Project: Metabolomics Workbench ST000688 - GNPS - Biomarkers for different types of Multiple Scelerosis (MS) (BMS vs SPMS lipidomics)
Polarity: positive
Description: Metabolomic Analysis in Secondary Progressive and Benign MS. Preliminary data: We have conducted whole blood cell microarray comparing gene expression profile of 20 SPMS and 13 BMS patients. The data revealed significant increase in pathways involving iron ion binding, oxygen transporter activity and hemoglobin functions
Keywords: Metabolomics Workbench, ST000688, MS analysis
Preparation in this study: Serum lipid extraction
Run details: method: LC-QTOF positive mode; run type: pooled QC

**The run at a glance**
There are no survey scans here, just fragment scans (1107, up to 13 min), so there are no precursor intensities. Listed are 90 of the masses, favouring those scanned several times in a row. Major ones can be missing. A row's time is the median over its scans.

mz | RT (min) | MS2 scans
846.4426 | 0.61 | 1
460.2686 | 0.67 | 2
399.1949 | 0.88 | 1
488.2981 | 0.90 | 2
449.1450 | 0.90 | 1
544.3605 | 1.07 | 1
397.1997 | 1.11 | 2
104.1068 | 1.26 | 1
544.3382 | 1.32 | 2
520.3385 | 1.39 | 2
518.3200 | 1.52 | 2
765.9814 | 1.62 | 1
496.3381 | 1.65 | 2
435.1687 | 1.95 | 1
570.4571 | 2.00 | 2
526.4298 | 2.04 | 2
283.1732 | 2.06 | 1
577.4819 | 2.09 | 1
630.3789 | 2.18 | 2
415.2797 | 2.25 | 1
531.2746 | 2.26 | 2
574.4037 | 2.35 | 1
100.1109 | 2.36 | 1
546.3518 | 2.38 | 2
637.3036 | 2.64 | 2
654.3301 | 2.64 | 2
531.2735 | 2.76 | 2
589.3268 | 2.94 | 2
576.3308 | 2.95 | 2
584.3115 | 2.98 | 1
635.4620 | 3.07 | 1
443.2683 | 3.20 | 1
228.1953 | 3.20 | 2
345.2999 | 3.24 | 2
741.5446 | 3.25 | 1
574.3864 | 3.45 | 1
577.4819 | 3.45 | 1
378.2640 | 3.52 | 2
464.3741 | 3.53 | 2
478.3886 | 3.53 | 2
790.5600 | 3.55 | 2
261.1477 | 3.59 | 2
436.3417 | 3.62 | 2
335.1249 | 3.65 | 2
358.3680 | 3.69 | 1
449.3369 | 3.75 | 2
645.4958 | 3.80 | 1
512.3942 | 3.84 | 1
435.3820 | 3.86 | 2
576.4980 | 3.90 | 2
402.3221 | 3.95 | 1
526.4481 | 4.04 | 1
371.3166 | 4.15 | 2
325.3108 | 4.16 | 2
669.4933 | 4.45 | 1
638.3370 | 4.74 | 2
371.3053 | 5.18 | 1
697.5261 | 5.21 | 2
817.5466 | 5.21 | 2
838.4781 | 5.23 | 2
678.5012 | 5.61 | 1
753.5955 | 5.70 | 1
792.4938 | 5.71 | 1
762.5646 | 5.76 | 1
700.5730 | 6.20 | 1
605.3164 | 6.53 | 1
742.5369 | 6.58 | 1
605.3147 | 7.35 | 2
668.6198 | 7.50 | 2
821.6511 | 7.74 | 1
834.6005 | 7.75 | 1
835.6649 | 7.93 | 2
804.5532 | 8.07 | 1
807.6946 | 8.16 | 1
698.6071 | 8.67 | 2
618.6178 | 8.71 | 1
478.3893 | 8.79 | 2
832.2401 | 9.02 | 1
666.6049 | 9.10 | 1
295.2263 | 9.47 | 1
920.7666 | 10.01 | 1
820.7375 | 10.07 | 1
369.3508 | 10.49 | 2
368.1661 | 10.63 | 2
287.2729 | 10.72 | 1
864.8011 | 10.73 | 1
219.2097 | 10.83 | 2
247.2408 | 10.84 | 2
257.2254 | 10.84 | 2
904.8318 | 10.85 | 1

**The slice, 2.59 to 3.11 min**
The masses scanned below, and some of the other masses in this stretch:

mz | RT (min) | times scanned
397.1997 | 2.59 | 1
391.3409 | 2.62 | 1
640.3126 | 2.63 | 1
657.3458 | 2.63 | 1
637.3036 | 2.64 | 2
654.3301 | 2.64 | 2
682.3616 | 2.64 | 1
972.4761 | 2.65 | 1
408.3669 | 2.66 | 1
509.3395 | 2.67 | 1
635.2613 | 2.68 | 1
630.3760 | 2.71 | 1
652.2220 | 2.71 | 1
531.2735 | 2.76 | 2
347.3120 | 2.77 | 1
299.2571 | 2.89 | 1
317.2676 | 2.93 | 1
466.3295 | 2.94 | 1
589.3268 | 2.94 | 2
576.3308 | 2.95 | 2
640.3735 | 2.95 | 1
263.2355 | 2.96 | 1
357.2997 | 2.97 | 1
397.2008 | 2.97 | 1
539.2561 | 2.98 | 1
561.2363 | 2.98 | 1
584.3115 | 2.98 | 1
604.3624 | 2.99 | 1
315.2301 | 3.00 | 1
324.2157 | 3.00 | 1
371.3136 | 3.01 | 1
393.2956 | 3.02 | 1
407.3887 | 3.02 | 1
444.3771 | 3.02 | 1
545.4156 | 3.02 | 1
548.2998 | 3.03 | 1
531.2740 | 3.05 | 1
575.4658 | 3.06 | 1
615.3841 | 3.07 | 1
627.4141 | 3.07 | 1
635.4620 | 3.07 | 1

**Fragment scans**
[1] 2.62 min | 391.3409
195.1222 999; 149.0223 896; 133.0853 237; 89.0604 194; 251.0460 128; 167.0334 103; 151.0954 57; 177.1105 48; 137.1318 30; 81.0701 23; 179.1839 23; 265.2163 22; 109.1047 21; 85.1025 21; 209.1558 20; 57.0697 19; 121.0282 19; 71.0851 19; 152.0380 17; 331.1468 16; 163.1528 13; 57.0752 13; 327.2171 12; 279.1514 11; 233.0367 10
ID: Likely formula C22H46O5 ([M+H]+, ion C22H47O5+).
Structure candidates for C22H46O5 [M+H]+, most likely first: 2-[2-[2-(2-tetradecoxyethoxy)ethoxy]ethoxy]ethanol, CCCCCCCCCCCCCCOCCOCCOCCOCCO 0.38; CCCCCCCCCCCCC(C)OCCOCCOCCOCCO (in silico) 0.03; other 0.59
Assigned peaks: 151.0954 = C6H15O4+; 195.1222 = C8H19O5+

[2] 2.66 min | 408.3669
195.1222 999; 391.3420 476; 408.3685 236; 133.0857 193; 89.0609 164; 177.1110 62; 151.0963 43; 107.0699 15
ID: Elutes with scan 1, and the two masses fit one molecule, C22H46O5, as [M+H]+ there and [M+NH4]+ here. Tentatively 2-[2-[2-(2-tetradecoxyethoxy)ethoxy]ethoxy]ethanol, CCCCCCCCCCCCCCOCCOCCOCCOCCO or a related isomer (C22H46O5, [M+NH4]+). Likely class: Organooxygen compounds.
Assigned peaks: 151.0963 = C6H15O4+; 195.1222 = C8H19O5+; 391.3420 = C22H47O5+; 408.3685 = precursor

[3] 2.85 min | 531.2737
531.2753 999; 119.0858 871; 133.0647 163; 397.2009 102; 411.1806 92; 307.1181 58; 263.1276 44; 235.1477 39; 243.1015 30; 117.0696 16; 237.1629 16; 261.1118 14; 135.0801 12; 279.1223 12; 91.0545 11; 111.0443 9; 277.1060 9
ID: Best ion formula, uncertain: C33H39O6+. Another ion of the same compound would help confirm this.
Assigned peaks: 119.0858 = C9H11+; 133.0647 = C9H9O+; 235.1477 = C18H19+; 263.1276 = C15H19O4+; 307.1181 = C16H19O6+; 397.2009 = C24H29O5+; 411.1806 = C24H27O6+; 531.2753 = precursor

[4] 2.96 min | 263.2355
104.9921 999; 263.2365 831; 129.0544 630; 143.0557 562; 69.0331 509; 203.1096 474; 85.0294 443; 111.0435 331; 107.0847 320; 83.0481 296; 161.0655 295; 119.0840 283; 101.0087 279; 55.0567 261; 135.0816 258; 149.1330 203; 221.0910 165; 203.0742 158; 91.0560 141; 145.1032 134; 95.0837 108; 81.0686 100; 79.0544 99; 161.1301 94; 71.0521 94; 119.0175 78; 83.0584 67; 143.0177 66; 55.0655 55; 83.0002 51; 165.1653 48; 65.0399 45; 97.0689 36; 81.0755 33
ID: Best ion formula, uncertain: C18H31O+. A better scan would help confirm this.

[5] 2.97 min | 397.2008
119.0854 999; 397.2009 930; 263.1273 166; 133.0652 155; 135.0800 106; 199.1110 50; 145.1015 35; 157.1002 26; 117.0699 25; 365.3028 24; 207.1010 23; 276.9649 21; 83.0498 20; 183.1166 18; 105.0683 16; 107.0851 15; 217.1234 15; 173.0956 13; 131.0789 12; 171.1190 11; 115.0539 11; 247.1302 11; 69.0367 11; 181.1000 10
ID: Ion formula C24H29O5+; adduct and structure open.
Structure candidates for C24H30O6 [M+H-H2O]+, most likely first: Dimethyldibenzylidene sorbitol, Cc1ccc(C2OC3COC(c4ccc(C)c(C)c4)OC3C(C(O)CO)O2)cc1C 0.21; Cc1ccc(C)c(C2OC3COC(c4cc(C)ccc4C)OC3C(C(O)CO)O2)c1 0.04; other 0.75
Assigned peaks: 119.0854 = C9H11+; 133.0652 = C9H9O+; 135.0800 = C9H11O+; 199.1110 = C14H15O+; 263.1273 = C15H19O4+; 397.2009 = precursor

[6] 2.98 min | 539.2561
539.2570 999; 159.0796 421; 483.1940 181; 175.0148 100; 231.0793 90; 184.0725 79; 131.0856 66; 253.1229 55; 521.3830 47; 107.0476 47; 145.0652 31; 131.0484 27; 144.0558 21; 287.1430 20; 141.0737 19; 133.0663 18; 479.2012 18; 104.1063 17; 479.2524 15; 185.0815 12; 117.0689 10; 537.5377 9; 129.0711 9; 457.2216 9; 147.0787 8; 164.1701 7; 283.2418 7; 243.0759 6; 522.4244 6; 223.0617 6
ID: Mass differences fit C4H8 to 483.1940. Small ions: 131.0856 C10H11+.

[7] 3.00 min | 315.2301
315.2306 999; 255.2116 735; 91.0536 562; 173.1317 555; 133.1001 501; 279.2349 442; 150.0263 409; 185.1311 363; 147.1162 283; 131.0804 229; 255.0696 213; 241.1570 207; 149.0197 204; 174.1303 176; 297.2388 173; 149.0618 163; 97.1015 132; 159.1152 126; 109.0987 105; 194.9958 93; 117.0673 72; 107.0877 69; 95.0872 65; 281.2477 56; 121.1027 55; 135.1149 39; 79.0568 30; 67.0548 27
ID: Best ion formula, uncertain: C21H31O2+.
Structure candidates for C21H30O2 [M+H]+, most likely first: COC(=O)C1(C)CCCC2(C)C3CCC4C(C)=CC(=CCC12)C43 0.13; C=C(C)C1=CCC2C(=C1)CCC1C(C)(C(=O)OC)CCCC21C 0.03; other 0.84
Assigned peaks: 91.0536 = C7H7+; 97.1015 = C7H13+; 133.1001 = C10H13+; 147.1162 = C11H15+; 173.1317 = C13H17+; 185.1311 = C14H17+; 241.1570 = C17H21O+; 255.2116 = C19H27+; 315.2306 = precursor

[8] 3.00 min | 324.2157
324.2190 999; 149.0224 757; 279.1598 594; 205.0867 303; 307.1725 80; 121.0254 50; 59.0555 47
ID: Likely formula C18H26O4 ([M+NH4]+, ion C18H30NO4+). A better scan would help confirm this.
Assigned peaks: 149.0224 = C8H5O3+; 279.1598 = C16H23O4+; 324.2190 = precursor

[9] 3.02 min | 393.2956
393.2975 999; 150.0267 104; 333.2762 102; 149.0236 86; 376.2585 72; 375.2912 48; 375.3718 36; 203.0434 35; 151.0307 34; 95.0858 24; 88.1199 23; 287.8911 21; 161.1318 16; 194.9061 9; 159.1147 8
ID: Best ion formula, uncertain: C22H42NaO4+. A better scan would help confirm this.

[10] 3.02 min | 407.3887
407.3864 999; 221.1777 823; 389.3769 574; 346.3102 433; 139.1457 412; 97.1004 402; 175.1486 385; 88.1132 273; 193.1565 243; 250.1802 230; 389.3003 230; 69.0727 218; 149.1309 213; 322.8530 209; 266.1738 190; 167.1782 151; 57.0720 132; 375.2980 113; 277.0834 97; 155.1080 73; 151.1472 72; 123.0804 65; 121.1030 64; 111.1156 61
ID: Best ion formula, uncertain: C27H51O2+. Another ion of the same compound would help confirm this.

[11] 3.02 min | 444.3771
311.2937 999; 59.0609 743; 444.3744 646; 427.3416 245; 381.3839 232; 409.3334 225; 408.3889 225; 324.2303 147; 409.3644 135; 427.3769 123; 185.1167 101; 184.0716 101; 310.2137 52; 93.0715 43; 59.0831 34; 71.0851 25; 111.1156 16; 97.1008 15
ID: Ranked ion formulas (unconfirmed): C24H50N3O4+, score 0.13. Small ions: 59.0609 C2H7N2+.

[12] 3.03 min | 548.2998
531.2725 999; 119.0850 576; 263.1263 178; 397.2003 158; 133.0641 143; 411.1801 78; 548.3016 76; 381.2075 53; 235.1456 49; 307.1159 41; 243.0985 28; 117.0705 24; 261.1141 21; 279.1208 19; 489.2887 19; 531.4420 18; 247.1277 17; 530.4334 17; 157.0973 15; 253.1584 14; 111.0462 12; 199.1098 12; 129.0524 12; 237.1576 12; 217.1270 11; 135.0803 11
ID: Likely formula C33H38O6 ([M+NH4]+, ion C33H42NO6+).
Assigned peaks: 119.0850 = C9H11+; 133.0641 = C9H9O+; 263.1263 = C15H19O4+; 307.1159 = C16H19O6+; 397.2003 = C24H29O5+; 411.1801 = C24H27O6+; 531.2725 = C33H39O6+; 548.3016 = precursor

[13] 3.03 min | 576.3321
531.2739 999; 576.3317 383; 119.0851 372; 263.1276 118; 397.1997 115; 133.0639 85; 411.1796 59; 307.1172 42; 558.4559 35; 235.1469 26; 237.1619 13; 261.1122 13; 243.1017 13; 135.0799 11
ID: Ranked ion formulas (unconfirmed): C35H46NO6+, score 0.18. Mass differences fit C2H7N to 531.2739. Small ions: 119.0851 C9H11+.

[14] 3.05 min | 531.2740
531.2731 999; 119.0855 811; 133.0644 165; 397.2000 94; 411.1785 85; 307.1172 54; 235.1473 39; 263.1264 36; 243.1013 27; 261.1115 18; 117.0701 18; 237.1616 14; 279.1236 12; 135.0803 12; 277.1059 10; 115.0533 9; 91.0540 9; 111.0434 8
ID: Elutes with scan 12, and together they fit one molecule, C33H38O6, as [M+NH4]+ there and [M+H]+ here. That would make the ion C33H39O6+.
Assigned peaks: 119.0855 = C9H11+; 133.0644 = C9H9O+; 235.1473 = C18H19+; 263.1264 = C15H19O4+; 307.1172 = C16H19O6+; 397.2000 = C24H29O5+; 411.1785 = C24H27O6+; 531.2731 = precursor

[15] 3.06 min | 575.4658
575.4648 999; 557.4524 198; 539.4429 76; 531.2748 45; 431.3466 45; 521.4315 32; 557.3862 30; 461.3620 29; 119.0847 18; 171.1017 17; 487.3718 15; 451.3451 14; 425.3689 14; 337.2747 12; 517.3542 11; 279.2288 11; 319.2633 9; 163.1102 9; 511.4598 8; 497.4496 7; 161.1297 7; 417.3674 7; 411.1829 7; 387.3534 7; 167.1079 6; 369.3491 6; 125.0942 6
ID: Likely formula C36H62O5 ([M+H]+, ion C36H63O5+).
Assigned peaks: 119.0847 = C9H11+; 163.1102 = C11H15O+; 171.1017 = C9H15O3+; 319.2633 = C21H35O2+; 337.2747 = C21H37O3+; 461.3620 = C29H49O4+; 521.4315 = C36H57O2+; 539.4429 = C36H59O3+; 557.4524 = C36H61O4+; 575.4648 = precursor

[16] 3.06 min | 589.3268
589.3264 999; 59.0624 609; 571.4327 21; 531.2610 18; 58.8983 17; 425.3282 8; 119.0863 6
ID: Best ion formula, uncertain: C35H45N2O6+. Another ion of the same compound would help confirm this.

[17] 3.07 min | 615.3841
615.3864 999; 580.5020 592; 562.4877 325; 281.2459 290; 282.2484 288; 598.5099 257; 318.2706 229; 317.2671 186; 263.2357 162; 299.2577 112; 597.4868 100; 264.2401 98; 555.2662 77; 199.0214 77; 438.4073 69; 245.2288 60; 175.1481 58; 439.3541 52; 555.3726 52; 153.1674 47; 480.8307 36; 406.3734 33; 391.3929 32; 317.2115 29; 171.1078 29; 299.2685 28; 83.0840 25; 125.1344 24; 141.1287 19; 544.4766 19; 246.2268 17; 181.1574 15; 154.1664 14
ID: Ion formula C34H56NaO8+; adduct and structure open. Another ion of the same compound would help confirm this.

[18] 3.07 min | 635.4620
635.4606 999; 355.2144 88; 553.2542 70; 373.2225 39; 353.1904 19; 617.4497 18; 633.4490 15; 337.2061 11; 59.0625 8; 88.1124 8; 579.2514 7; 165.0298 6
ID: Best ion formula, uncertain: C36H68KO6+. Another ion of the same compound would help confirm this.

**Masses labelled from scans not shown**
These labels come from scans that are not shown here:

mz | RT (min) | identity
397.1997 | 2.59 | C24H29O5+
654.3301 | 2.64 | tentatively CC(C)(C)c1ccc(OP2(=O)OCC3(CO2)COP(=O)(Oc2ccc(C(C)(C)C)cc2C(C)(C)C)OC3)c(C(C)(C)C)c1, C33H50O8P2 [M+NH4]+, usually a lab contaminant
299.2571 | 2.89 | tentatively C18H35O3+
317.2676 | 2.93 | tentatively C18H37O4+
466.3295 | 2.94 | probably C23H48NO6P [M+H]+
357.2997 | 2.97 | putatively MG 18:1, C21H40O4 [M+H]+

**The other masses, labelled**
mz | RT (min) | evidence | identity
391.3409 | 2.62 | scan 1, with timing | probably [M+H]+ of the molecule that gives 408.3669 (C22H46O5), usually a lab contaminant
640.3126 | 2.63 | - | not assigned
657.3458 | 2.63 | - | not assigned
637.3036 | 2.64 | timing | probably [M+H]+ of the molecule that gives 654.3301 (C33H50O8P2), usually a lab contaminant
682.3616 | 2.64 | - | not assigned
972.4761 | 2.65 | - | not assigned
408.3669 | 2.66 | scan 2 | tentatively 2-[2-[2-(2-tetradecoxyethoxy)ethoxy]ethoxy]ethanol or an isomer, C22H46O5 [M+NH4]+, usually a lab contaminant
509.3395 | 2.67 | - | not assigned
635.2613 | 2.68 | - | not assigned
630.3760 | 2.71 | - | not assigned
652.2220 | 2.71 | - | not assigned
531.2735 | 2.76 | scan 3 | tentatively C33H39O6+
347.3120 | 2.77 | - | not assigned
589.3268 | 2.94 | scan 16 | tentatively C35H45N2O6+
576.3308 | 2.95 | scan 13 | not assigned
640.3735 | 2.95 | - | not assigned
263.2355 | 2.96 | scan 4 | tentatively C18H31O+
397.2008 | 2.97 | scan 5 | C24H29O5+
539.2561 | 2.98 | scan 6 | not assigned
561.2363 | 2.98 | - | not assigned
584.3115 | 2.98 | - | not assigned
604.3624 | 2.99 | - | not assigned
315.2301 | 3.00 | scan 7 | tentatively C21H31O2+
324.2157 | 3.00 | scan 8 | probably C18H26O4 [M+NH4]+
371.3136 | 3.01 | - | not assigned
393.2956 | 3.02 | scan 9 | tentatively C22H42NaO4+
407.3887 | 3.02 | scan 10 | tentatively C27H51O2+
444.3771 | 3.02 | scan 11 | not assigned
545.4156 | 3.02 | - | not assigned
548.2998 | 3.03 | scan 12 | probably C33H38O6 [M+NH4]+
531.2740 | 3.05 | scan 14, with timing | probably [M+H]+ of the molecule that gives 548.2998 (C33H38O6)
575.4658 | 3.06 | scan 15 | probably C36H62O5 [M+H]+
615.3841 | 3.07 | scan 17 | probably C34H56NaO8+
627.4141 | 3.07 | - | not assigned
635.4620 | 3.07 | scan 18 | tentatively C36H68KO6+

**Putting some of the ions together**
- At 2.64 min, 2 masses probably come from one molecule, tentatively CC(C)(C)c1ccc(OP2(=O)OCC3(CO2)COP(=O)(Oc2ccc(C(C)(C)C)cc2C(C)(C)C)OC3)c(C(C)(C)C)c1 (C33H50O8P2), usually a lab contaminant: 654.3301 [M+NH4]+ and 637.3036 [M+H]+.
- At 2.66 min, 2 masses probably come from one molecule, tentatively 2-[2-[2-(2-tetradecoxyethoxy)ethoxy]ethoxy]ethanol or an isomer (C22H46O5), usually a lab contaminant: 408.3669 [M+NH4]+ and 391.3409 [M+H]+.
- At 3.03 min, 2 masses probably come from one molecule, C33H38O6: 548.2998 [M+NH4]+ and 531.2740 [M+H]+.